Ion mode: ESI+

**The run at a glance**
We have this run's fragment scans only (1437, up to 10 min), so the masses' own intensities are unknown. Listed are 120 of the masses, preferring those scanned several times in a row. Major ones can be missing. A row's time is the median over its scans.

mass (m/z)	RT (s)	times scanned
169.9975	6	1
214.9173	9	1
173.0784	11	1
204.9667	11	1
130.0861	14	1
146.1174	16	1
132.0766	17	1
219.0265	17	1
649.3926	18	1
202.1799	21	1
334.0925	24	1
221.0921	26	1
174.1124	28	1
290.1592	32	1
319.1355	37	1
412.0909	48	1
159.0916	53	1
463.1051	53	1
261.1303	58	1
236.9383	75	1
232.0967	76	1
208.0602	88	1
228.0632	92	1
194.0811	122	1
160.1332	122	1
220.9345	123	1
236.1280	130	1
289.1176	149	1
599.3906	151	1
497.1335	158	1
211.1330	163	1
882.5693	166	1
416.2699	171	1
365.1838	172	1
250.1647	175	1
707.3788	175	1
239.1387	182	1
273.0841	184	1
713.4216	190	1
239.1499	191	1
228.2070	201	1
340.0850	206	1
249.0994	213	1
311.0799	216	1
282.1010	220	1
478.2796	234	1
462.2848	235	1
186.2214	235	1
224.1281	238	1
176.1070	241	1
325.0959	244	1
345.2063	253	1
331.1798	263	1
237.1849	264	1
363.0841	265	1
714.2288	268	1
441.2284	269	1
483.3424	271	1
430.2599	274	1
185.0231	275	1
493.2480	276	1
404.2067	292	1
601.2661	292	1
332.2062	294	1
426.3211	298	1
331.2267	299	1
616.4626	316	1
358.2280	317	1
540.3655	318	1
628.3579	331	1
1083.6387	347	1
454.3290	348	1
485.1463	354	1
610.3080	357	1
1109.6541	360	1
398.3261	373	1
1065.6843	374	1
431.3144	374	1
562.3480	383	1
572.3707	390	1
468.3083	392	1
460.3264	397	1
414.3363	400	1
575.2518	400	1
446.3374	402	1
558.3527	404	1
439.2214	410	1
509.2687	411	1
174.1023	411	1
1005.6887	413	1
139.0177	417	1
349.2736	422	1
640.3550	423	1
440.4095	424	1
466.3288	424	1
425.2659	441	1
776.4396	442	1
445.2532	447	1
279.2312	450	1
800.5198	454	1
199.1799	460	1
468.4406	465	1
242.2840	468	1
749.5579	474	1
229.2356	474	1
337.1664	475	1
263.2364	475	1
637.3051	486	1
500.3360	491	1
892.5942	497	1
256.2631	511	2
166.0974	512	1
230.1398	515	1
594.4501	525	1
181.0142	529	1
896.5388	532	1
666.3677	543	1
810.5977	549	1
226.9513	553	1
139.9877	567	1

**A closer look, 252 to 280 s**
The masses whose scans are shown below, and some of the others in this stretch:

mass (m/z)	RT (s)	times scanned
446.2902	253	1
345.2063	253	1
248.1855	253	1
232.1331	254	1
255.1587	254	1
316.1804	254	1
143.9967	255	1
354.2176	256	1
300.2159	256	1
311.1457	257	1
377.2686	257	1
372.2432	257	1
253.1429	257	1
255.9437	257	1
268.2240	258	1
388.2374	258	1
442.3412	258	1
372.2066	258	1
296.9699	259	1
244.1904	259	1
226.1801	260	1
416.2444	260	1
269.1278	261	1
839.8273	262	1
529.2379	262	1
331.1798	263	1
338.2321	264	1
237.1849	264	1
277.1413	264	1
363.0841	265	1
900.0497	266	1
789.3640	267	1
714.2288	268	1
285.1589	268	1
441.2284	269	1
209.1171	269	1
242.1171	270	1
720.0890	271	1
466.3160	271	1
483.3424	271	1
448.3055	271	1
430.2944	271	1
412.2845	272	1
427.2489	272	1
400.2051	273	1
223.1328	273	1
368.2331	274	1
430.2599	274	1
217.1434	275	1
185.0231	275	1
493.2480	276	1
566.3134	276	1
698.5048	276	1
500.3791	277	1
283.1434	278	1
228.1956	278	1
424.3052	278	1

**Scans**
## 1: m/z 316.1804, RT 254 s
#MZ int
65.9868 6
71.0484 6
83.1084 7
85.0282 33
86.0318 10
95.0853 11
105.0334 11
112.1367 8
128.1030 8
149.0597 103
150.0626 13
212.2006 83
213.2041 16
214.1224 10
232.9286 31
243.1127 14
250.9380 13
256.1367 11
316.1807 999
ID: Fragments with one fitting formula: 95.0853 C7H11+, 85.0282 C4H5O2+.

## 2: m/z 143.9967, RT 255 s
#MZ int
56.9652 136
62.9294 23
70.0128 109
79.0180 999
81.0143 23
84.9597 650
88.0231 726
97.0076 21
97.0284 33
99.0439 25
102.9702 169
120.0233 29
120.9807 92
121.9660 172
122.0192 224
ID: Reads as inorganic or metal-containing ion. This scan alone may not settle the call. (p = 0.78)

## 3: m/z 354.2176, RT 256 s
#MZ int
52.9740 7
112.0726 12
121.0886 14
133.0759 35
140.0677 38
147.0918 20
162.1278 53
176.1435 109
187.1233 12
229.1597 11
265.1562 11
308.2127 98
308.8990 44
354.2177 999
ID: Likely formula C21H27N3O2 ([M+H]+, ion C21H28N3O2+). (p = 0.76).
Annotated peaks:
121.0886 C8H11N+•
133.0759 C8H9N2+
147.0918 C9H11N2+
162.1278 C11H16N+
176.1435 C12H18N+
187.1233 C12H15N2+
308.2127 C20H26N3+
354.2177 C21H28N3O2+ precursor

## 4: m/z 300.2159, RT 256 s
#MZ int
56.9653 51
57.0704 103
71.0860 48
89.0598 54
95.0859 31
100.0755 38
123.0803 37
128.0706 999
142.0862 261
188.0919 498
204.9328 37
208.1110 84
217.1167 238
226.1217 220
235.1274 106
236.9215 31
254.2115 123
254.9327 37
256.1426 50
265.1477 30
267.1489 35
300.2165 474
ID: Likely formula C16H29NO4 ([M+H]+, ion C16H30NO4+). This scan alone may not settle the call. (p = 0.77).
Annotated peaks:
57.0704 C4H9+
71.0860 C5H11+
128.0706 C6H10NO2+
142.0862 C7H12NO2+
188.0919 C8H14NO4+
254.2115 C15H28NO2+
300.2165 C16H30NO4+ precursor
Ranked candidates for C16H29NO4 [M+H]+:
4-(2-ethylhexoxy)-4-oxo-2-pyrrolidin-1-ylbutanoic acid, CCCCC(CC)COC(=O)CC(C(=O)O)N1CCCC1, p=0.16
CCCCC(CC)COC(=O)CCN1CCCC1C(=O)O (in silico), p=0.06
not listed, p=0.78

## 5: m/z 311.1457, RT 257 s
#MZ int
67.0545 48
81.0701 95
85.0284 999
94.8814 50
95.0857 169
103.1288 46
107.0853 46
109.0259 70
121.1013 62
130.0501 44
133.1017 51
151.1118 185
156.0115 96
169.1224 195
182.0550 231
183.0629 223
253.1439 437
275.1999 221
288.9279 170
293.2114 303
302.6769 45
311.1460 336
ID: Fragments with one fitting formula: 169.1224 C10H17O2+, 151.1118 C10H15O+, 133.1017 C10H13+, 121.1013 C9H13+, 95.0857 C7H11+, 85.0284 C4H5O2+, 81.0701 C6H9+.

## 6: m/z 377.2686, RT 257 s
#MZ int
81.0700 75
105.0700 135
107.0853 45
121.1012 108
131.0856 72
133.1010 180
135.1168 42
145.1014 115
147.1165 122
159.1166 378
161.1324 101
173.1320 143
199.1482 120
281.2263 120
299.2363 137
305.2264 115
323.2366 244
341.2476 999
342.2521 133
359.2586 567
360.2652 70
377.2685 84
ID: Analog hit: Digitoxigenin | CC12CCC(O)CC1CCC1C2CCC2(C)C(C3=CC(=O)OC3)CCC12O | [M+H]+ | delta +2.0157 | +H2. That gives C23H36O4 ([M+H]+). The formula is firmer than the structure.
Annotated peaks:
81.0700 C6H9+
105.0700 C8H9+
107.0853 C8H11+
121.1012 C9H13+
131.0856 C10H11+
133.1010 C10H13+
135.1168 C10H15+
145.1014 C11H13+
147.1165 C11H15+
159.1166 C12H15+
161.1324 C12H17+
173.1320 C13H17+
199.1482 C15H19+
281.2263 C21H29+
323.2366 C23H31O+
341.2476 C23H33O2+
359.2586 C23H35O3+
377.2685 C23H37O4+ precursor

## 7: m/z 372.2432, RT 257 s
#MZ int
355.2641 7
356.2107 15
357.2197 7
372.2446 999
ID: The ion is C25H30N3+. (p = 1.00). Class: Benzene and substituted derivatives.
Annotated peaks:
356.2107 C24H26N3+
357.2197 C24H27N3+•
372.2446 C25H30N3+ precursor

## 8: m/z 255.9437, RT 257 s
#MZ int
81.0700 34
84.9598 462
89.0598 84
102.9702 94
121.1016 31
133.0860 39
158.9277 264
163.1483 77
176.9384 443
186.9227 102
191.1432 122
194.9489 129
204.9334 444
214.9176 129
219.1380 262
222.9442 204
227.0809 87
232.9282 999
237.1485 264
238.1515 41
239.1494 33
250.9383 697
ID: Reads as inorganic or metal-containing ion. (p = 0.80)

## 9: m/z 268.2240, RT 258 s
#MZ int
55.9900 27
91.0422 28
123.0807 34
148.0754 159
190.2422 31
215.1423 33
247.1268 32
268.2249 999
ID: The ion is C14H31NNaO2+. This ion alone may not settle the call.

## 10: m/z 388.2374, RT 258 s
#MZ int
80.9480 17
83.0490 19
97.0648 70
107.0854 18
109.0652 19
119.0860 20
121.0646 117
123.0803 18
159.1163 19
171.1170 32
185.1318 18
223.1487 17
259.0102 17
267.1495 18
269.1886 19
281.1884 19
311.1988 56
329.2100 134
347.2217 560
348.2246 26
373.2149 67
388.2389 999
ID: Fragments with one fitting formula: 171.1170 C13H15+, 121.0646 C8H9O+, 97.0648 C6H9O+.

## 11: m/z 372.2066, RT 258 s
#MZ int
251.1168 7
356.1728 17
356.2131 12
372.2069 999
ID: Tentative composition C24H26N3O+.

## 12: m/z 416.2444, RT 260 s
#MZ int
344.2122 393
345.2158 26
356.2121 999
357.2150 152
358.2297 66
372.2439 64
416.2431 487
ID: Unknown.

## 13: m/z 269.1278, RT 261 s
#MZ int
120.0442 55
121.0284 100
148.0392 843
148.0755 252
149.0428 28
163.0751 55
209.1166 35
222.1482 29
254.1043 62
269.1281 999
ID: Likely formula C16H16N2O2 ([M+H]+, ion C16H17N2O2+). (p = 0.88). Class: Benzene and substituted derivatives.
Annotated peaks:
120.0442 C7H6NO+
121.0284 C7H5O2+
148.0392 C8H6NO2+
148.0755 C9H10NO+
163.0751 C10H11O2+
269.1281 C16H17N2O2+ precursor
Ranked candidates for C16H16N2O2 [M+H]+:
CN(C)c1ccc(C(=O)c2ccc(NC=O)cc2)cc1 (in silico), p=0.07
CN(C)c1ccc(C(=O)c2ccc(C(N)=O)cc2)cc1 (in silico), p=0.05
not listed, p=0.88

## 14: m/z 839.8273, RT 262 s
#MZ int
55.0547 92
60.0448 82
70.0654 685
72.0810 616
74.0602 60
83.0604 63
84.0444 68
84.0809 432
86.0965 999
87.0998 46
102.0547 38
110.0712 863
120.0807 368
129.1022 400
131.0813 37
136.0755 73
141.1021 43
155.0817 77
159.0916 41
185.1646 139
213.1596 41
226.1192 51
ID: Fragments with one fitting formula: 155.0817 C7H11N2O2+, 136.0755 C8H10NO+, 129.1022 C6H13N2O+, 120.0807 C8H10N+, 110.0712 C5H8N3+, 86.0965 C5H12N+, 84.0809 C5H10N+, 84.0444 C4H6NO+, 83.0604 C4H7N2+, 74.0602 C3H8NO+, 72.0810 C4H10N+, 70.0654 C4H8N+, 60.0448 C2H6NO+, 55.0547 C4H7+.

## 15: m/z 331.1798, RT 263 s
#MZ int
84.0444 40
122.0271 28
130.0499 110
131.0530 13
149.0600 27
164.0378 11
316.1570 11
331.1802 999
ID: Formula candidates: C14H27N4O3S+, score 0.70. The first would be C14H26N4O3S as [M+H]+. Assuming C14H27N4O3S+: assigned ions: 164.0378 C5H10NO3S+, 149.0600 C9H9O2+, 130.0499 C5H8NO3+, 122.0271 C3H8NO2S+, 84.0444 C4H6NO+.

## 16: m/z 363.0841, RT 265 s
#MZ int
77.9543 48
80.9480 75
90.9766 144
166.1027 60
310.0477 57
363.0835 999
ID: Tentative composition C19H16NaO6+. This ion alone may not settle the call.

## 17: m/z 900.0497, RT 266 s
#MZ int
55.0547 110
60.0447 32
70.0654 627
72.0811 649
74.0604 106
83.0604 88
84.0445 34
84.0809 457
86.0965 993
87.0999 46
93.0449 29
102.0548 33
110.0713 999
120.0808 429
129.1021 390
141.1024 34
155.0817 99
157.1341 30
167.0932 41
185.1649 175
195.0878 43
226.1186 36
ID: Fragments with one fitting formula: 155.0817 C7H11N2O2+, 129.1021 C6H13N2O+, 120.0808 C8H10N+, 110.0713 C5H8N3+, 86.0965 C5H12N+, 84.0809 C5H10N+, 83.0604 C4H7N2+, 74.0604 C3H8NO+, 72.0811 C4H10N+, 70.0654 C4H8N+, 55.0547 C4H7+.

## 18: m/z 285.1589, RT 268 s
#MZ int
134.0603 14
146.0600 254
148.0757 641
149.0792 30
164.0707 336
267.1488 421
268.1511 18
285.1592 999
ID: Likely formula C17H20N2O2 ([M+H]+, ion C17H21N2O2+). (p = 0.78).
Annotated peaks:
146.0600 C9H8NO+
148.0757 C9H10NO+
164.0707 C9H10NO2+
267.1488 C17H19N2O+
285.1592 C17H21N2O2+ precursor

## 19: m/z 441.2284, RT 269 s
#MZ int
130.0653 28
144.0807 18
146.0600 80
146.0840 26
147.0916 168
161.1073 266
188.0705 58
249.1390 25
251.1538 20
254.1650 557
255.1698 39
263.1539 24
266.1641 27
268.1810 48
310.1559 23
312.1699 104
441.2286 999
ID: Fragments with one fitting formula: 161.1073 C10H13N2+, 147.0916 C9H11N2+, 130.0653 C9H8N+. Formula candidates: C27H29N4O2+, score 0.50.

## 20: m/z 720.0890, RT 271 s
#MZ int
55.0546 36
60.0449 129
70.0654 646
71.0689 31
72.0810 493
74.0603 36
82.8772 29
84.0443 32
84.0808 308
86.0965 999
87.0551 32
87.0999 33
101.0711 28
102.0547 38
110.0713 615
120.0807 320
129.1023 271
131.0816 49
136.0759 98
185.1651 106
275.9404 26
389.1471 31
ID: Fragments with one fitting formula: 136.0759 C8H10NO+, 129.1023 C6H13N2O+, 120.0807 C8H10N+, 110.0713 C5H8N3+, 86.0965 C5H12N+, 84.0808 C5H10N+, 72.0810 C4H10N+, 70.0654 C4H8N+, 60.0449 C2H6NO+.

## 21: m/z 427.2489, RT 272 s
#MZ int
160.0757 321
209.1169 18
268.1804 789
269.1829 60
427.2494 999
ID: The ion is C27H31N4O+. (p = 0.93).
Annotated peaks:
160.0757 C10H10NO+
268.1804 C17H22N3+
427.2494 C27H31N4O+ precursor

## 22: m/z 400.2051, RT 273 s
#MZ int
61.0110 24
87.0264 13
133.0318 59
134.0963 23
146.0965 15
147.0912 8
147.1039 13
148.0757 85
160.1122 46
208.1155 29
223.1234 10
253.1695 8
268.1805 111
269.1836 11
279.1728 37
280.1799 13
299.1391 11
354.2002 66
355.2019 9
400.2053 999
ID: Likely formula C22H29N3O2S ([M+H]+, ion C22H30N3O2S+). (p = 0.79).
Annotated peaks:
61.0110 C2H5S+
87.0264 C4H7S+
133.0318 C5H9O2S+
134.0963 C9H12N+
146.0965 C10H12N+
147.0912 C9H11N2+
147.1039 C10H13N+•
148.0757 C9H10NO+
160.1122 C11H14N+
208.1155 C12H18NS+
223.1234 C15H15N2+
253.1695 C17H21N2+
268.1805 C17H22N3+
279.1728 C18H21N3+•
280.1799 C18H22N3+
354.2002 C21H28N3S+
400.2053 C22H30N3O2S+ precursor
Ranked candidates for C22H29N3O2S [M+H]+:
CSCCC(N=C(c1ccc(N(C)C)cc1)c1ccc(N(C)C)cc1)C(=O)O (in silico), p=0.20
not listed, p=0.80

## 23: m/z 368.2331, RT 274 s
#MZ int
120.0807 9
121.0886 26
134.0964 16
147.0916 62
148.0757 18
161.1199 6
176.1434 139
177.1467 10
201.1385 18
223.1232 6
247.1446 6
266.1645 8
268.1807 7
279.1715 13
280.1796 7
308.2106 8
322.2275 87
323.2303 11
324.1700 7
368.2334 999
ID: Likely formula C22H29N3O2 ([M+H]+, ion C22H30N3O2+). (p = 0.77).
Annotated peaks:
120.0807 C8H10N+
121.0886 C8H11N+•
134.0964 C9H12N+
147.0916 C9H11N2+
148.0757 C9H10NO+
176.1434 C12H18N+
201.1385 C13H17N2+
223.1232 C15H15N2+
266.1645 C17H20N3+
268.1807 C17H22N3+
322.2275 C21H28N3+
324.1700 C19H22N3O2+
368.2334 C22H30N3O2+ precursor

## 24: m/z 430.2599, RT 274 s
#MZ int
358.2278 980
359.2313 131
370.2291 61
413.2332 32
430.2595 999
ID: Tentative composition C26H32N5O+. (p = 0.72).
Annotated peaks:
358.2278 C24H28N3+
370.2291 C25H28N3+
430.2595 C26H32N5O+ precursor

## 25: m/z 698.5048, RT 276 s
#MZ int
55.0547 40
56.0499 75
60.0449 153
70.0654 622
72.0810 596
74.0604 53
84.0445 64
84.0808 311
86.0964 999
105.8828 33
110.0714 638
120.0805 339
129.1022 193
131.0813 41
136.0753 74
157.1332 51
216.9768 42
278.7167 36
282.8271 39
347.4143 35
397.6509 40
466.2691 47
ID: Fragments with one fitting formula: 157.1332 C8H17N2O+, 136.0753 C8H10NO+, 129.1022 C6H13N2O+, 120.0805 C8H10N+, 110.0714 C5H8N3+, 86.0964 C5H12N+, 84.0808 C5H10N+, 84.0445 C4H6NO+, 74.0604 C3H8NO+, 72.0810 C4H10N+, 70.0654 C4H8N+, 60.0449 C2H6NO+, 56.0499 C3H6N+.

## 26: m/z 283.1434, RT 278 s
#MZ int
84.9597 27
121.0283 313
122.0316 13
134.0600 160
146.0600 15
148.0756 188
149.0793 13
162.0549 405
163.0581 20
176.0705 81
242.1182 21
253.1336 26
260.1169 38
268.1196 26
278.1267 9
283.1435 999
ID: [M+H]+ of C17H18N2O2; a weak lead is N-[4-[4-(dimethylamino)benzoyl]phenyl]acetamide, CC(=O)Nc1ccc(C(=O)c2ccc(N(C)C)cc2)cc1 or something close to it. (p = 0.50).
Annotated peaks:
121.0283 C7H5O2+
134.0600 C8H8NO+
148.0756 C9H10NO+
162.0549 C9H8NO2+
176.0705 C10H10NO2+
242.1182 C15H16NO2+
253.1336 C16H17N2O+
283.1435 C17H19N2O2+ precursor
Ranked candidates for C17H18N2O2 [M+H]+:
N-[4-[4-(dimethylamino)benzoyl]phenyl]acetamide, CC(=O)Nc1ccc(C(=O)c2ccc(N(C)C)cc2)cc1, p=0.33
not listed, p=0.67

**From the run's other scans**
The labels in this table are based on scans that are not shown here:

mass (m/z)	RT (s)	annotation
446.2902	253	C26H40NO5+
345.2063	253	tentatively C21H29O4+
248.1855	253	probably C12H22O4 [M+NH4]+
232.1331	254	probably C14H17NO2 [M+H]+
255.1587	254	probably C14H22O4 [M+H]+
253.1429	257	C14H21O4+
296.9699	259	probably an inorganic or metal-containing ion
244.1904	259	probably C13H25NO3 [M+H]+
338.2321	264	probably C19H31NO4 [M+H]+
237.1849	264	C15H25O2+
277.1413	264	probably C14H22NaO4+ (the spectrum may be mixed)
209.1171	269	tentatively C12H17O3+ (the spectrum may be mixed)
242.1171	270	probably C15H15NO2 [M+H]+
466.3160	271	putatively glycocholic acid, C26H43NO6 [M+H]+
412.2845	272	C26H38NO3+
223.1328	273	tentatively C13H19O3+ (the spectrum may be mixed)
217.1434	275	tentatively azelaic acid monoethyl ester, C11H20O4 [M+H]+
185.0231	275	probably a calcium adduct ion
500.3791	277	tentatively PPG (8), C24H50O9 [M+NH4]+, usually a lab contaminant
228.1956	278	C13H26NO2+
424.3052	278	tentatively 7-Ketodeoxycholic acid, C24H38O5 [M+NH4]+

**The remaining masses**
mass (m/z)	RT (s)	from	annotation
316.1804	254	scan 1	unknown
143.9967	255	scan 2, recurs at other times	probably an inorganic or metal-containing ion (perhaps background, or a peak's tail)
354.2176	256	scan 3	probably C21H27N3O2 [M+H]+
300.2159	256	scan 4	probably C16H29NO4 [M+H]+
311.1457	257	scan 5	unknown
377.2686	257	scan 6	probably C23H36O4 [M+H]+
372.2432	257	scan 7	C25H30N3+
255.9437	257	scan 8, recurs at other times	probably an inorganic or metal-containing ion (perhaps background, or a peak's tail)
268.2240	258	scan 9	probably C14H31NNaO2+
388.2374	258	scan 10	unknown
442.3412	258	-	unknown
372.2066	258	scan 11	tentatively C24H26N3O+
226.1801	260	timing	probably [M+H-H2O]+ of the molecule that gives 244.1904 (C13H25NO3)
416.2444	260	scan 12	unknown
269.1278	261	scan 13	probably C16H16N2O2 [M+H]+
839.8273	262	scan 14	unknown
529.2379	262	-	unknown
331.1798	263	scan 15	unknown
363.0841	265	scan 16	tentatively C19H16NaO6+
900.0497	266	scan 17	unknown
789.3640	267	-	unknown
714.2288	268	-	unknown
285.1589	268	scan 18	probably C17H20N2O2 [M+H]+
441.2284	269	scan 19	unknown
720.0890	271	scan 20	unknown
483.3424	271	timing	probably [M+NH4]+ of the molecule that gives 466.3160 (putatively glycocholic acid)
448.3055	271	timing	probably [M+H-H2O]+ of the molecule that gives 466.3160 (putatively glycocholic acid)
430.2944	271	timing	probably [M+H-2H2O]+ of the molecule that gives 466.3160 (putatively glycocholic acid)
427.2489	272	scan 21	C27H31N4O+
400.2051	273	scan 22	probably C22H29N3O2S [M+H]+
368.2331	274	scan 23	probably C22H29N3O2 [M+H]+
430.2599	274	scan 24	tentatively C26H32N5O+
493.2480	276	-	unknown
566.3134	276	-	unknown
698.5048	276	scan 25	unknown
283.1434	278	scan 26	tentatively N-[4-[4-(dimethylamino)benzoyl]phenyl]acetamide or an isomer, C17H18N2O2 [M+H]+

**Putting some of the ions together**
- At 259 s, 2 masses probably come from one molecule, C13H25NO3: 244.1904 [M+H]+ and 226.1801 [M+H-H2O]+.
- At 271 s, 4 masses probably come from one molecule, putatively glycocholic acid (C26H43NO6): 466.3160 [M+H]+, 483.3424 [M+NH4]+, 448.3055 [M+H-H2O]+ and 430.2944 [M+H-2H2O]+.